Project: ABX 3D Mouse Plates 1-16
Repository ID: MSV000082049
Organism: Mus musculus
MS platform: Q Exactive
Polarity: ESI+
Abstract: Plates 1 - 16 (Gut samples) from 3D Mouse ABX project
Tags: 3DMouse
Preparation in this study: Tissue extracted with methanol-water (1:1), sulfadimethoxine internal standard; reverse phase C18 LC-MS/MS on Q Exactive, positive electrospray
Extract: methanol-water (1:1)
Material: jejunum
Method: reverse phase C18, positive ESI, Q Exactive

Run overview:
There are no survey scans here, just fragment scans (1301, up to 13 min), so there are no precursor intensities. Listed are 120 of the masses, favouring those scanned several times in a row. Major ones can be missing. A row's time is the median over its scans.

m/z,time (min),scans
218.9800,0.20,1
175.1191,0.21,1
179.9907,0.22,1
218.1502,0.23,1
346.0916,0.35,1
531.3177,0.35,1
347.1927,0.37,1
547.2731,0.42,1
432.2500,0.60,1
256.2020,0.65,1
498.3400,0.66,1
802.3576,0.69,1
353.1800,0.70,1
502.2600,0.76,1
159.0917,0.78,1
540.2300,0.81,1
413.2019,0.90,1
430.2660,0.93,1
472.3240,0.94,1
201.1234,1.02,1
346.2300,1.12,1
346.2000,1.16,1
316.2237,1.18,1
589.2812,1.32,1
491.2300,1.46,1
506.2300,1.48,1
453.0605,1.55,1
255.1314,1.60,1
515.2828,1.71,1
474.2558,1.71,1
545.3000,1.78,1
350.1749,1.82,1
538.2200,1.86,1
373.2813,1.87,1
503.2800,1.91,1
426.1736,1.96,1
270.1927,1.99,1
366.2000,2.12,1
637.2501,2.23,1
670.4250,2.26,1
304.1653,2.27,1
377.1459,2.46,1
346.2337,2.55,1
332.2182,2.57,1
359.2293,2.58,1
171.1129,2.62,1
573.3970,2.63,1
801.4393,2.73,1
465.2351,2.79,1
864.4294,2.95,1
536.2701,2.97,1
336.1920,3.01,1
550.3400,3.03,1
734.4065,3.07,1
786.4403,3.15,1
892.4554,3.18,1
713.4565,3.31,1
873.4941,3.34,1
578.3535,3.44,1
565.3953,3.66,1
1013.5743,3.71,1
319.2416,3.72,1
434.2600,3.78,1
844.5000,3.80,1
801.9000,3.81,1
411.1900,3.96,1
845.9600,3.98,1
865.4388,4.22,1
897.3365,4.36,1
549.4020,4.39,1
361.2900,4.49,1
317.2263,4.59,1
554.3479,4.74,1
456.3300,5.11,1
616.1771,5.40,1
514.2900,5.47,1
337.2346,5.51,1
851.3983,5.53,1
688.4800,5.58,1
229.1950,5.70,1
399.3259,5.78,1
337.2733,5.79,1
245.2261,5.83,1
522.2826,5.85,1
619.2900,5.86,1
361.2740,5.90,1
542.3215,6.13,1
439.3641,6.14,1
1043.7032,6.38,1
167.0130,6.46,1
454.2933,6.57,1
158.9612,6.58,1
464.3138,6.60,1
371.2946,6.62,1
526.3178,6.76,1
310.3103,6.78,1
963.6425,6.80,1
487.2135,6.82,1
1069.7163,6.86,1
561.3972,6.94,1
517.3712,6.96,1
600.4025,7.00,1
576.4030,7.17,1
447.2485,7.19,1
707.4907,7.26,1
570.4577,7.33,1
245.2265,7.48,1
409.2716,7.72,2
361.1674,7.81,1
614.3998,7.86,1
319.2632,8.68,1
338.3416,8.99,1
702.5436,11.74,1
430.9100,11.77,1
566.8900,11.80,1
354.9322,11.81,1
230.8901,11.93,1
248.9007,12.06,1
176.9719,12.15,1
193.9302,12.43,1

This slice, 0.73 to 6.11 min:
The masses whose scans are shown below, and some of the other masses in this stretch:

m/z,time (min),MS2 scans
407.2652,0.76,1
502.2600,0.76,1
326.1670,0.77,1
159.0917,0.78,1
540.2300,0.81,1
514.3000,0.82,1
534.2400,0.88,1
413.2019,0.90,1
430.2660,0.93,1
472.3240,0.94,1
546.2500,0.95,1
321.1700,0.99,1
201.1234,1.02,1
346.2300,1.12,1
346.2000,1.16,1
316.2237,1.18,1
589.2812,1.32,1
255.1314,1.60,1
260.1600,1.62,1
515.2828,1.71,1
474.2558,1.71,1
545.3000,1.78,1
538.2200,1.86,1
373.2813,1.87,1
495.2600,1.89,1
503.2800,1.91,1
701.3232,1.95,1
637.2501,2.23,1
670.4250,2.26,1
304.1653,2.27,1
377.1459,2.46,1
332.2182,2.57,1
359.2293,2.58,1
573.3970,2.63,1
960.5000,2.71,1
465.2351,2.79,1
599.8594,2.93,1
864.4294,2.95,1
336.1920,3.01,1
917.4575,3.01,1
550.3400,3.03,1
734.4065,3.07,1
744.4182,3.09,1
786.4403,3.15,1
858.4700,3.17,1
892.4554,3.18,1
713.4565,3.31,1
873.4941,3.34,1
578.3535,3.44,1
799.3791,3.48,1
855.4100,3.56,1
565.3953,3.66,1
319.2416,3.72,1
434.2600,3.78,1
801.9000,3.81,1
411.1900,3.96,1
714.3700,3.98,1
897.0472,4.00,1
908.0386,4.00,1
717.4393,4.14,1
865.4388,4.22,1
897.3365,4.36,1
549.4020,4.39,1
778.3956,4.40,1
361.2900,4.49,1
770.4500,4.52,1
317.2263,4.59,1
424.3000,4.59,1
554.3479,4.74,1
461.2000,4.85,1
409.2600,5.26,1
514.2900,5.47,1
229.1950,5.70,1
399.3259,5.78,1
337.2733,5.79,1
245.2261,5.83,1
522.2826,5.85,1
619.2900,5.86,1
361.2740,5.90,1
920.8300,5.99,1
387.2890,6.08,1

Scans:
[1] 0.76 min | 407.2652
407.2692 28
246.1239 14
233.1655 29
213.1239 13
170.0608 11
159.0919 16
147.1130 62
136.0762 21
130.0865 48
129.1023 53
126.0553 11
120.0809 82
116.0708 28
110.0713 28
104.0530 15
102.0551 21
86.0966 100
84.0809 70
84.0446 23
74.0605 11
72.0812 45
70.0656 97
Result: Likely formula C21H34N4O4 ([M+H]+, ion C21H35N4O4+). Class: Polypeptides.
Ranked candidates for C21H34N4O4 [M+H]+:
- phenylalanylleucyllysine, CC(C)CC(NC(=O)C(N)Cc1ccccc1)C(=O)NC(CCCCN)C(=O)O, p=19%
- FIK, CCC(C)C(NC(=O)C(N)Cc1ccccc1)C(=O)NC(CCCCN)C(=O)O, p=13%
- leucylphenylalanyllysine, CC(C)CC(N)C(=O)NC(Cc1ccccc1)C(=O)NC(CCCCN)C(=O)O, p=3%
- other, p=65%
Fragment ions:
- 407.2692 C21H35N4O4+ precursor
- 246.1239 C13H16N3O2+
- 233.1655 C14H21N2O+
- 213.1239 C10H17N2O3+
- 170.0608 C11H8NO+
- 159.0919 C10H11N2+
- 147.1130 C6H15N2O2+
- 136.0762 C8H10NO+
- 130.0865 C6H12NO2+
- 126.0553 C6H8NO2+
- 120.0809 C8H10N+
- 116.0708 C5H10NO2+
- 110.0713 C5H8N3+
- 102.0551 C4H8NO2+
- 86.0966 C5H12N+
- 84.0809 C5H10N+
- 84.0446 C4H6NO+
- 74.0605 C3H8NO+
- 72.0812 C4H10N+
- 70.0656 C4H8N+

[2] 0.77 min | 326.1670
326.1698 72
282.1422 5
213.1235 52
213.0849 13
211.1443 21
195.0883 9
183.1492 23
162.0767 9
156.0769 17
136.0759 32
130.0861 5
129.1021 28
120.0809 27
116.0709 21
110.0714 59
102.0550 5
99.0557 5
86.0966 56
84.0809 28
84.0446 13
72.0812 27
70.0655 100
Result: Likely formula C13H25N3O5 ([M+Na]+, ion C13H25N3NaO5+).
Fragment ions:
- 326.1698 C13H25N3NaO5+ precursor
- 282.1422 C11H21N3NaO4+ (C2H4O lost)
- 213.1235 C10H17N2O3+
- 213.0849 C7H14N2NaO4+
- 211.1443 C11H19N2O2+
- 183.1492 C10H19N2O+
- 162.0767 C6H12NO4+
- 156.0769 C6H10N3O2+
- 136.0759 C8H10NO+
- 130.0861 C6H12NO2+
- 120.0809 C8H10N+
- 116.0709 C5H10NO2+
- 110.0714 C5H8N3+
- 102.0550 C4H8NO2+
- 99.0557 C4H7N2O+
- 86.0966 C5H12N+
- 84.0809 C5H10N+
- 84.0446 C4H6NO+
- 72.0812 C4H10N+
- 70.0655 C4H8N+

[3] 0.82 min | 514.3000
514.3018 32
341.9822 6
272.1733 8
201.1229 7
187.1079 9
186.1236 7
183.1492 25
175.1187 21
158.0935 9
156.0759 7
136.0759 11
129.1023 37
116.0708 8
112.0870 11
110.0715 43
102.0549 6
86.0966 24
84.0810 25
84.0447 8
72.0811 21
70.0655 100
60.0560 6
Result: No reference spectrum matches. Formula: undetermined. Low-mass fragments fit 136.0759 C8H10NO+, 116.0708 C5H10NO2+, 112.0870 C5H10N3+, 110.0715 C5H8N3+, 102.0549 C4H8NO2+, 86.0966 C5H12N+, 84.0810 C5H10N+, 84.0447 C4H6NO+, 72.0811 C4H10N+, 70.0655 C4H8N+. Commonly read as 110.0715 (histidine immonium), 86.0966 (leucine or isoleucine immonium), 84.0810 (lysine or pipecolate immonium), though other structures fit.

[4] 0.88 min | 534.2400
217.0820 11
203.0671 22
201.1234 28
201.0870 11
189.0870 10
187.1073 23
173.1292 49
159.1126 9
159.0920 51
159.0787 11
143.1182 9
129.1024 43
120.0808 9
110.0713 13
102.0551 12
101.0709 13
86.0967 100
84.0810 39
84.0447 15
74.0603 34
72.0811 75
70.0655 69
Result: Tentative composition C21H36N5O11+.
Fragment ions:
- 217.0820 C8H13N2O5+
- 203.0671 C7H11N2O5+
- 201.1234 C9H17N2O3+
- 201.0870 C8H13N2O4+
- 189.0870 C7H13N2O4+
- 187.1073 C8H15N2O3+
- 173.1292 C8H17N2O2+
- 159.1126 C7H15N2O2+
- 159.0920 C10H11N2+
- 159.0787 C9H9N3+•
- 143.1182 C7H15N2O+
- 120.0808 C8H10N+
- 110.0713 C5H8N3+
- 102.0551 C4H8NO2+
- 101.0709 C4H9N2O+
- 86.0967 C5H12N+
- 84.0810 C5H10N+
- 84.0447 C4H6NO+
- 74.0603 C3H8NO+
- 72.0811 C4H10N+
- 70.0655 C4H8N+

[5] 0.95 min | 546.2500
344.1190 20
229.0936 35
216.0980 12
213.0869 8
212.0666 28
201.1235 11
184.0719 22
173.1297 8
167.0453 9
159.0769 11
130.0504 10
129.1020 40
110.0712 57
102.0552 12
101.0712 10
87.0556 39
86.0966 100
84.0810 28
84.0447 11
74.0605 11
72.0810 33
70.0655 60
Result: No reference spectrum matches. Ranked ion formulas (unconfirmed): C20H40N3O14+ 0.12. Low-mass fragments fit 159.0769 C6H11N2O3+, 130.0504 C5H8NO3+, 110.0712 C5H8N3+, 102.0552 C4H8NO2+, 101.0712 C4H9N2O+, 87.0556 C3H7N2O+, 86.0966 C5H12N+, 84.0810 C5H10N+, 84.0447 C4H6NO+, 74.0605 C3H8NO+, 72.0810 C4H10N+, 70.0655 C4H8N+. Commonly read as 110.0712 (histidine immonium), 84.0810 (lysine or pipecolate immonium), 70.0655 (proline immonium), though other structures fit.

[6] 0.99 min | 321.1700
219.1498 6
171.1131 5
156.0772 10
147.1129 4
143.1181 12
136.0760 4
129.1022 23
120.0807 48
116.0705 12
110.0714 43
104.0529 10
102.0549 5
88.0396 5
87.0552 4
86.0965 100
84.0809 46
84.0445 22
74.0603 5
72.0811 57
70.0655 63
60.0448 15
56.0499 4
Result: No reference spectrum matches. Formula: undetermined. Low-mass fragments fit 156.0772 C6H10N3O2+, 143.1181 C7H15N2O+, 120.0807 C8H10N+, 116.0705 C5H10NO2+, 110.0714 C5H8N3+, 102.0549 C4H8NO2+, 88.0396 C3H6NO2+, 86.0965 C5H12N+, 84.0809 C5H10N+, 84.0445 C4H6NO+, 74.0603 C3H8NO+, 72.0811 C4H10N+, 70.0655 C4H8N+, 60.0448 C2H6NO+. Commonly read as 120.0807 (phenylalanine immonium), 110.0714 (histidine immonium), 86.0965 (leucine or isoleucine immonium), though other structures fit.

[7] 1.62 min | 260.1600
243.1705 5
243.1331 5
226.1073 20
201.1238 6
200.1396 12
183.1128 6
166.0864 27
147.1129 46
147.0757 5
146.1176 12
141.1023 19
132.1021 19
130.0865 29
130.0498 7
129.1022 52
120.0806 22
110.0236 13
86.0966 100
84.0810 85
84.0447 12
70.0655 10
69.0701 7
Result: Likely formula C11H21N3O4 ([M+H]+, ion C11H22N3O4+). Class: Carboxylic acids and derivatives.
Fragment ions:
- 201.1238 C9H17N2O3+ (C2H5NO lost)
- 200.1396 C9H18N3O2+ (C2H4O2 lost)
- 183.1128 C9H15N2O2+ (C2H7NO2 lost)
- 166.0864 C9H12NO2+
- 147.1129 C6H15N2O2+
- 147.0757 C5H11N2O3+
- 146.1176 C7H16NO2+
- 141.1023 C7H13N2O+
- 132.1021 C6H14NO2+
- 130.0865 C6H12NO2+
- 130.0498 C5H8NO3+
- 120.0806 C8H10N+
- 110.0236 C5H4NO2+
- 86.0966 C5H12N+
- 84.0810 C5H10N+
- 84.0447 C4H6NO+
- 70.0655 C4H8N+
- 69.0701 C5H9+

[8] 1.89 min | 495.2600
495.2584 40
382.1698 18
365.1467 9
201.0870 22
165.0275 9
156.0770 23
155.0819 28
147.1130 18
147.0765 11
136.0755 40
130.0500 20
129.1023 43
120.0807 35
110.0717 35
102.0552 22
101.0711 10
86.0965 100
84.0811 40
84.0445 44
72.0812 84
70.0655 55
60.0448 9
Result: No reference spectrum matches. Ranked ion formulas (unconfirmed): C27H35N4O5+ 0.25. Low-mass fragments fit 156.0770 C6H10N3O2+, 155.0819 C7H11N2O2+, 147.1130 C6H15N2O2+, 147.0765 C5H11N2O3+, 136.0755 C8H10NO+, 130.0500 C5H8NO3+, 120.0807 C8H10N+, 110.0717 C5H8N3+, 102.0552 C4H8NO2+, 101.0711 C4H9N2O+, 86.0965 C5H12N+, 84.0811 C5H10N+, 84.0445 C4H6NO+, 72.0812 C4H10N+, 70.0655 C4H8N+, 60.0448 C2H6NO+. Commonly read as 136.0755 (tyrosine immonium), 120.0807 (phenylalanine immonium), 110.0717 (histidine immonium), though other structures fit.

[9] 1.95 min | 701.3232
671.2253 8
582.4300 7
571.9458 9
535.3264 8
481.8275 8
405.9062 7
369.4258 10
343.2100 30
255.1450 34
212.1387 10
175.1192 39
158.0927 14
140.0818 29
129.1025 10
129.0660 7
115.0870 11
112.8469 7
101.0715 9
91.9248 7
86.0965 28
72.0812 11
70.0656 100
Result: Tentative composition C27H45N10O12+.
Ranked candidates for C27H44N10O12 [M+H]+:
- CC(N)C(=O)NCC(=O)NC(CC(=O)O)C(=O)NC(CC(=O)O)C(=O)NC(C)C(=O)N1CCCC1C(=O)NC(CCCN=C(N)N)C(=O)O, p=21%
- other, p=79%
Fragment ions:
- 212.1387 C10H18N3O2+
- 175.1192 C6H15N4O2+
- 158.0927 C6H12N3O2+
- 140.0818 C6H10N3O+
- 129.0660 C5H9N2O2+
- 115.0870 C5H11N2O+
- 101.0715 C4H9N2O+
- 86.0965 C5H12N+
- 72.0812 C4H10N+
- 70.0656 C4H8N+

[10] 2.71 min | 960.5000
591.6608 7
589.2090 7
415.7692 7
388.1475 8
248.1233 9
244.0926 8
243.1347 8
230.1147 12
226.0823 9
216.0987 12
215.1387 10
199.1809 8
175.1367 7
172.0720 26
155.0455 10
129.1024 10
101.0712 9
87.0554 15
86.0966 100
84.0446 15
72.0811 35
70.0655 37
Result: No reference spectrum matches. Formula: undetermined. Low-mass fragments fit 172.0720 C6H10N3O3+, 155.0455 C6H7N2O3+, 101.0712 C4H9N2O+, 87.0554 C3H7N2O+, 86.0966 C5H12N+, 84.0446 C4H6NO+, 72.0811 C4H10N+, 70.0655 C4H8N+. Commonly read as 86.0966 (leucine or isoleucine immonium), 84.0446 (glutamate or glutamine fragment), 70.0655 (proline immonium), though other structures fit.

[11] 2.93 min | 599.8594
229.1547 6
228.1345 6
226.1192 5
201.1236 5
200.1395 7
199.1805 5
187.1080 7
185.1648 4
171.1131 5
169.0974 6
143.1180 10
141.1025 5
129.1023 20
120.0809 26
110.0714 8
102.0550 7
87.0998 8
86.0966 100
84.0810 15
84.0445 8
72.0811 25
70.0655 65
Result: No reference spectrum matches. Formula: undetermined. Low-mass fragments fit 171.1131 C8H15N2O2+, 169.0974 C8H13N2O2+, 143.1180 C7H15N2O+, 120.0809 C8H10N+, 110.0714 C5H8N3+, 102.0550 C4H8NO2+, 86.0966 C5H12N+, 84.0810 C5H10N+, 84.0445 C4H6NO+, 72.0811 C4H10N+, 70.0655 C4H8N+. Commonly read as 120.0809 (phenylalanine immonium), 86.0966 (leucine or isoleucine immonium), 84.0810 (lysine or pipecolate immonium), though other structures fit.

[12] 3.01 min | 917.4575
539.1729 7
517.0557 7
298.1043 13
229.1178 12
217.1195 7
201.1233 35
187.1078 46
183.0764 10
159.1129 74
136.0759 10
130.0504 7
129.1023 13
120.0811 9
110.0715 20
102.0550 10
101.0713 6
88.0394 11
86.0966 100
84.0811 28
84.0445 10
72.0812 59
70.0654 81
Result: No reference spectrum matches. Formula: undetermined. Low-mass fragments fit 159.1129 C7H15N2O2+, 136.0759 C8H10NO+, 130.0504 C5H8NO3+, 120.0811 C8H10N+, 110.0715 C5H8N3+, 102.0550 C4H8NO2+, 101.0713 C4H9N2O+, 88.0394 C3H6NO2+, 86.0966 C5H12N+, 84.0811 C5H10N+, 84.0445 C4H6NO+, 72.0812 C4H10N+, 70.0654 C4H8N+. Commonly read as 110.0715 (histidine immonium), 86.0966 (leucine or isoleucine immonium), 84.0811 (lysine or pipecolate immonium), though other structures fit.

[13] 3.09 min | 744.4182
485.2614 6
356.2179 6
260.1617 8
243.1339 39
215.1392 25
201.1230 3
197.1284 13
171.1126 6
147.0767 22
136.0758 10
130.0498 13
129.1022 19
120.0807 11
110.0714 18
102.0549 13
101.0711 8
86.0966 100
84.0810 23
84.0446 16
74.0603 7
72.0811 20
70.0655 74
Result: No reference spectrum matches. Ranked ion formulas (unconfirmed): C38H58N5O10+ 0.13. Low-mass fragments fit 171.1126 C8H15N2O2+, 147.0767 C5H11N2O3+, 136.0758 C8H10NO+, 130.0498 C5H8NO3+, 120.0807 C8H10N+, 110.0714 C5H8N3+, 102.0549 C4H8NO2+, 101.0711 C4H9N2O+, 86.0966 C5H12N+, 84.0810 C5H10N+, 84.0446 C4H6NO+, 74.0603 C3H8NO+, 72.0811 C4H10N+, 70.0655 C4H8N+. Commonly read as 110.0714 (histidine immonium), 86.0966 (leucine or isoleucine immonium), 84.0810 (lysine or pipecolate immonium), though other structures fit.

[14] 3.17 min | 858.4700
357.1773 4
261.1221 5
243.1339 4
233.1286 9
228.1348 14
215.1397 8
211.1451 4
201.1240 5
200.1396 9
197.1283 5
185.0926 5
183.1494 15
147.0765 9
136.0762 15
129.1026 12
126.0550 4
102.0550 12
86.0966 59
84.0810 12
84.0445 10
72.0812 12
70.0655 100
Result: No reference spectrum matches. Formula: undetermined. Low-mass fragments fit 147.0765 C5H11N2O3+, 136.0762 C8H10NO+, 102.0550 C4H8NO2+, 86.0966 C5H12N+, 84.0810 C5H10N+, 84.0445 C4H6NO+, 72.0812 C4H10N+, 70.0655 C4H8N+. Commonly read as 136.0762 (tyrosine immonium), 86.0966 (leucine or isoleucine immonium), 70.0655 (proline immonium), though other structures fit.

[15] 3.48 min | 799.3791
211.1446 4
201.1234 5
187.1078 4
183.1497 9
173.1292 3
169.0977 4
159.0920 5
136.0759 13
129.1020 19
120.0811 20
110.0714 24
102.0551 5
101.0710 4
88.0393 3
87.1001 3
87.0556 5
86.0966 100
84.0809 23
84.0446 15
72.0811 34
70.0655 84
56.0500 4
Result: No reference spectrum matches. Formula: undetermined. Low-mass fragments fit 136.0759 C8H10NO+, 120.0811 C8H10N+, 110.0714 C5H8N3+, 87.0556 C3H7N2O+, 86.0966 C5H12N+, 84.0809 C5H10N+, 84.0446 C4H6NO+, 72.0811 C4H10N+, 70.0655 C4H8N+. Commonly read as 120.0811 (phenylalanine immonium), 110.0714 (histidine immonium), 86.0966 (leucine or isoleucine immonium), though other structures fit.

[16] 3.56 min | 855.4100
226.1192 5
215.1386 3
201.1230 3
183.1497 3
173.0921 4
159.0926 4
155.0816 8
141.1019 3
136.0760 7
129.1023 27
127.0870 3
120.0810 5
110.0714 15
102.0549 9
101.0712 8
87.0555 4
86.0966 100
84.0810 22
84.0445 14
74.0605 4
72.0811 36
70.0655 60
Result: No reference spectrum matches. Formula: undetermined. Low-mass fragments fit 155.0816 C7H11N2O2+, 136.0760 C8H10NO+, 110.0714 C5H8N3+, 102.0549 C4H8NO2+, 101.0712 C4H9N2O+, 86.0966 C5H12N+, 84.0810 C5H10N+, 84.0445 C4H6NO+, 72.0811 C4H10N+, 70.0655 C4H8N+. Commonly read as 110.0714 (histidine immonium), 86.0966 (leucine or isoleucine immonium), 84.0810 (lysine or pipecolate immonium), though other structures fit.

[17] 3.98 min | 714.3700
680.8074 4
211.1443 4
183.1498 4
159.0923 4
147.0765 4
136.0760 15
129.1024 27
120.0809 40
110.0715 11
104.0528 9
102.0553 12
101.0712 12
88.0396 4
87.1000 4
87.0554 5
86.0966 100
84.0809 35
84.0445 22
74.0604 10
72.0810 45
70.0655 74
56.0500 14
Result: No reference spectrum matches. Formula: undetermined. Low-mass fragments fit 136.0760 C8H10NO+, 120.0809 C8H10N+, 110.0715 C5H8N3+, 102.0553 C4H8NO2+, 101.0712 C4H9N2O+, 87.0554 C3H7N2O+, 86.0966 C5H12N+, 84.0809 C5H10N+, 84.0445 C4H6NO+, 74.0604 C3H8NO+, 72.0810 C4H10N+, 70.0655 C4H8N+, 56.0500 C3H6N+. Commonly read as 120.0809 (phenylalanine immonium), 86.0966 (leucine or isoleucine immonium), 84.0809 (lysine or pipecolate immonium), though other structures fit.

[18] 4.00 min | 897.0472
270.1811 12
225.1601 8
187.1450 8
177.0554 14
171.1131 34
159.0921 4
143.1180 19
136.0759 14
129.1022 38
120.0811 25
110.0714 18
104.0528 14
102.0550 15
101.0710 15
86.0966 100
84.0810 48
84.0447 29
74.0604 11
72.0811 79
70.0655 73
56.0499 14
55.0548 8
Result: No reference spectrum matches. Formula: undetermined. Low-mass fragments fit 171.1131 C8H15N2O2+, 143.1180 C7H15N2O+, 136.0759 C8H10NO+, 120.0811 C8H10N+, 110.0714 C5H8N3+, 102.0550 C4H8NO2+, 101.0710 C4H9N2O+, 86.0966 C5H12N+, 84.0810 C5H10N+, 84.0447 C4H6NO+, 74.0604 C3H8NO+, 72.0811 C4H10N+, 70.0655 C4H8N+, 56.0499 C3H6N+, 55.0548 C4H7+. Commonly read as 120.0811 (phenylalanine immonium), 110.0714 (histidine immonium), 86.0966 (leucine or isoleucine immonium), though other structures fit.

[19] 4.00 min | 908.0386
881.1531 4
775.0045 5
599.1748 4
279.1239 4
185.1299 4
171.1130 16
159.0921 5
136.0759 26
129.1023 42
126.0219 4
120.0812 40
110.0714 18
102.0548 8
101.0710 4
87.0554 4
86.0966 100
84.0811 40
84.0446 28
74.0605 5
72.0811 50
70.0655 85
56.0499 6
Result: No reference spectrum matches. Formula: undetermined. Low-mass fragments fit 171.1130 C8H15N2O2+, 136.0759 C8H10NO+, 120.0812 C8H10N+, 110.0714 C5H8N3+, 102.0548 C4H8NO2+, 86.0966 C5H12N+, 84.0811 C5H10N+, 84.0446 C4H6NO+, 72.0811 C4H10N+, 70.0655 C4H8N+, 56.0499 C3H6N+. Commonly read as 136.0759 (tyrosine immonium), 120.0812 (phenylalanine immonium), 110.0714 (histidine immonium), though other structures fit.

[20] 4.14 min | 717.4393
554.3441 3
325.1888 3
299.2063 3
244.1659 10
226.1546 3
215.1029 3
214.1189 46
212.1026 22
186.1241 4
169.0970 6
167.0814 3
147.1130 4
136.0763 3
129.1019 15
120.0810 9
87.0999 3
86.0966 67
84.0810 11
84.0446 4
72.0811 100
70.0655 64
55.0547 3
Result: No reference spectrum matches. Ranked ion formulas (unconfirmed): C33H61N6O11+ 0.13. Low-mass fragments fit 169.0970 C8H13N2O2+, 120.0810 C8H10N+, 86.0966 C5H12N+, 84.0810 C5H10N+, 72.0811 C4H10N+, 70.0655 C4H8N+. Commonly read as 86.0966 (leucine or isoleucine immonium), 70.0655 (proline immonium), though other structures fit.

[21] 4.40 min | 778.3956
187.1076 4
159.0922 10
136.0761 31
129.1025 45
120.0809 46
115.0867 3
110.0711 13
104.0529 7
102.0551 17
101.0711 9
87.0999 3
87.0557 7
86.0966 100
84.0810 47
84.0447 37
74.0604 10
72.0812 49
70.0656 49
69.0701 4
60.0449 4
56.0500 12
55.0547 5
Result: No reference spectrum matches. Formula: undetermined. Low-mass fragments fit 159.0922 C10H11N2+, 136.0761 C8H10NO+, 120.0809 C8H10N+, 110.0711 C5H8N3+, 102.0551 C4H8NO2+, 101.0711 C4H9N2O+, 87.0557 C3H7N2O+, 86.0966 C5H12N+, 84.0810 C5H10N+, 84.0447 C4H6NO+, 74.0604 C3H8NO+, 72.0812 C4H10N+, 70.0656 C4H8N+, 56.0500 C3H6N+. Commonly read as 136.0761 (tyrosine immonium), 120.0809 (phenylalanine immonium), 86.0966 (leucine or isoleucine immonium), though other structures fit.

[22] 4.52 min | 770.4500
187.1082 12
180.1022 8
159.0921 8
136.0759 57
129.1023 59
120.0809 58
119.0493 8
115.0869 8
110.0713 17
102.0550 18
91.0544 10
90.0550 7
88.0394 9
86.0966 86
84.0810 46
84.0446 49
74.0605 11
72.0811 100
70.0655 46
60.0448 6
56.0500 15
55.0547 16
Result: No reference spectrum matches. Formula: undetermined. Low-mass fragments fit 159.0921 C10H11N2+, 136.0759 C8H10NO+, 120.0809 C8H10N+, 115.0869 C5H11N2O+, 110.0713 C5H8N3+, 102.0550 C4H8NO2+, 91.0544 C7H7+, 90.0550 C3H8NO2+, 88.0394 C3H6NO2+, 86.0966 C5H12N+, 84.0810 C5H10N+, 84.0446 C4H6NO+, 74.0605 C3H8NO+, 72.0811 C4H10N+, 70.0655 C4H8N+, 60.0448 C2H6NO+, 56.0500 C3H6N+, 55.0547 C4H7+. Commonly read as 136.0759 (tyrosine immonium), 120.0809 (phenylalanine immonium), 110.0713 (histidine immonium), though other structures fit.

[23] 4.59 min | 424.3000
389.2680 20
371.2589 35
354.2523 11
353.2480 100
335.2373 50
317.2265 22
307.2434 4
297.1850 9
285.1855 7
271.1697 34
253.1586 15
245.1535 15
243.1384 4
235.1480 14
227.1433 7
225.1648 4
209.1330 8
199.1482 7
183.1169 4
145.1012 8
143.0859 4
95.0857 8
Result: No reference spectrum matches. Formula: undetermined. Low-mass fragments fit 145.1012 C11H13+, 95.0857 C7H11+.

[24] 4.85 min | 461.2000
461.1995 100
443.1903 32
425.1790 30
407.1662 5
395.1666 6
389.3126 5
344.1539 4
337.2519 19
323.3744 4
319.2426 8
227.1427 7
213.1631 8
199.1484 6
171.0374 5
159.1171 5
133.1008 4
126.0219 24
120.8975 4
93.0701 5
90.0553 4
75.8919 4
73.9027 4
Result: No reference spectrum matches. Formula: undetermined. Precursor loses H2O to 443.1903, 2 H2O to 425.1790. Low-mass fragments fit 159.1171 C12H15+, 133.1008 C10H13+, 93.0701 C7H9+, 90.0553 C3H8NO2+.

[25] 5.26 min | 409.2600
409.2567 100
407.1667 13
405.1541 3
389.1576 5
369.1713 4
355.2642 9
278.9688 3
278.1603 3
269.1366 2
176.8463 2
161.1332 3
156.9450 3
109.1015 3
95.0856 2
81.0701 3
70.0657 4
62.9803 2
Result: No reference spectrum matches. Formula: undetermined. Low-mass fragments fit 161.1332 C12H17+, 109.1015 C8H13+, 95.0856 C7H11+, 81.0701 C6H9+, 70.0657 C4H8N+. Commonly read as 70.0657 (proline immonium), though other structures fit.

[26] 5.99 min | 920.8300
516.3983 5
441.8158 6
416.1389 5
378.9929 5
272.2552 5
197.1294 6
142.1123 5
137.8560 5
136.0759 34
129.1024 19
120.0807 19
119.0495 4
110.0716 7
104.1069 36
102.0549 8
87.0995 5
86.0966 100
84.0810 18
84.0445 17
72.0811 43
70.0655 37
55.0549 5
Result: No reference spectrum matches. Formula: undetermined. Low-mass fragments fit 136.0759 C8H10NO+, 120.0807 C8H10N+, 110.0716 C5H8N3+, 104.1069 C5H14NO+, 102.0549 C4H8NO2+, 86.0966 C5H12N+, 84.0810 C5H10N+, 84.0445 C4H6NO+, 72.0811 C4H10N+, 70.0655 C4H8N+. Commonly read as 136.0759 (tyrosine immonium), 120.0807 (phenylalanine immonium), 104.1069 (choline), though other structures fit.

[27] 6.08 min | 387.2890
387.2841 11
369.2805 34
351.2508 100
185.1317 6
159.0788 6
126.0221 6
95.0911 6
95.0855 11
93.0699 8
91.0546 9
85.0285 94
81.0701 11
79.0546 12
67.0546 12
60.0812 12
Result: Tentative composition C25H39O3+.
Fragment ions:
- 369.2805 C25H37O2+ (H2O lost)
- 185.1317 C14H17+
- 95.0855 C7H11+
- 93.0699 C7H9+
- 91.0546 C7H7+
- 85.0285 C4H5O2+
- 81.0701 C6H9+
- 79.0546 C6H7+
- 67.0546 C5H7+

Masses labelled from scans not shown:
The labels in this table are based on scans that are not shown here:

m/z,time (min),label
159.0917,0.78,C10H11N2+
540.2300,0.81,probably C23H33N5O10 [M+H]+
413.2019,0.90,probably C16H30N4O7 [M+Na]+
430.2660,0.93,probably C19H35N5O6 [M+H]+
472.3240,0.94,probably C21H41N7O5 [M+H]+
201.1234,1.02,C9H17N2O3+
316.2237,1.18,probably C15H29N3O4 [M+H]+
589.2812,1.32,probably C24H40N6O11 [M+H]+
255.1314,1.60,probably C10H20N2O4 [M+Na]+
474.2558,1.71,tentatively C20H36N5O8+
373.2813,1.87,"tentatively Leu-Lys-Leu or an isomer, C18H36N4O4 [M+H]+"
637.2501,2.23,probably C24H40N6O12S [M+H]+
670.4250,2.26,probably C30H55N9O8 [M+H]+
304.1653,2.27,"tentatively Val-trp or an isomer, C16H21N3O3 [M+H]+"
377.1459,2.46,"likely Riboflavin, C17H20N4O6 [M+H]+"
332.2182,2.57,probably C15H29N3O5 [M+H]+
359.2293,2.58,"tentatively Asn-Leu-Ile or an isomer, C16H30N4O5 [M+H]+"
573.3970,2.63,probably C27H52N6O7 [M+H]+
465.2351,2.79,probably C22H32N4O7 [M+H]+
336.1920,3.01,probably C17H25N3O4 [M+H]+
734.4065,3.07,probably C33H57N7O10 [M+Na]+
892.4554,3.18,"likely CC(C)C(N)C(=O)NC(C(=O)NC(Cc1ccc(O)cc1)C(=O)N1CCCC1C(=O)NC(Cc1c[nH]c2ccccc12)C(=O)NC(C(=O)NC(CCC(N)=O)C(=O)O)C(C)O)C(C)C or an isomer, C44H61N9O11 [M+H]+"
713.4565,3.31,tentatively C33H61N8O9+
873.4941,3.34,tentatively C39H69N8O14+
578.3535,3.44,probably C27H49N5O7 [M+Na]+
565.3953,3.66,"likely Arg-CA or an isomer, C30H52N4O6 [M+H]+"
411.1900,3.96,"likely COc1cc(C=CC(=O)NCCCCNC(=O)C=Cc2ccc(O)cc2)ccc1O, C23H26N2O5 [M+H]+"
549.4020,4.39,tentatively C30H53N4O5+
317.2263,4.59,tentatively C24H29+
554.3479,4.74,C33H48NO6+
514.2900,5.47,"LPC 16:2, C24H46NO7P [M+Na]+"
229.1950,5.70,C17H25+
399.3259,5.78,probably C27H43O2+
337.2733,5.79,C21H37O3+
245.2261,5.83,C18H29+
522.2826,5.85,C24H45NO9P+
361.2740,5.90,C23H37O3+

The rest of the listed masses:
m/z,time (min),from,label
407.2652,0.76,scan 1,probably C21H34N4O4 [M+H]+
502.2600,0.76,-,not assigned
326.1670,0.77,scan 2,probably C13H25N3O5 [M+Na]+
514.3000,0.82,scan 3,not assigned
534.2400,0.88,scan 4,tentatively C21H36N5O11+
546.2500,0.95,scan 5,not assigned
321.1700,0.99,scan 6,not assigned
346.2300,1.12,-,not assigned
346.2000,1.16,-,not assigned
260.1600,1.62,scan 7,probably C11H21N3O4 [M+H]+
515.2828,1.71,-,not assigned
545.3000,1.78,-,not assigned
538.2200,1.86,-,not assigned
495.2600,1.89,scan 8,not assigned
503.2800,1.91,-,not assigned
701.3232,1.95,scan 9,tentatively C27H45N10O12+
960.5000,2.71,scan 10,not assigned
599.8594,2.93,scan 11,not assigned
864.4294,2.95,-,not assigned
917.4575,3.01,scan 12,not assigned
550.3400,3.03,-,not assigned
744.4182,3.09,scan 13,not assigned
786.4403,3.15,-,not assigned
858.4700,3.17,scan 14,not assigned
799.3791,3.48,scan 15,not assigned
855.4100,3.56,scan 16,not assigned
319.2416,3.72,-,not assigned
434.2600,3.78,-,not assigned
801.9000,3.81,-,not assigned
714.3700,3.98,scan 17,not assigned
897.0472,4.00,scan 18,not assigned
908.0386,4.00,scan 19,not assigned
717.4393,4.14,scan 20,not assigned
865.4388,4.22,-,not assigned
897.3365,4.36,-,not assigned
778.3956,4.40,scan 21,not assigned
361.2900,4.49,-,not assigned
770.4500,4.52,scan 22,not assigned
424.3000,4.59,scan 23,not assigned
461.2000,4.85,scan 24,not assigned
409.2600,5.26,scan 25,not assigned
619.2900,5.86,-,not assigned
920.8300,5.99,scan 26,not assigned
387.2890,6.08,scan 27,tentatively C25H39O3+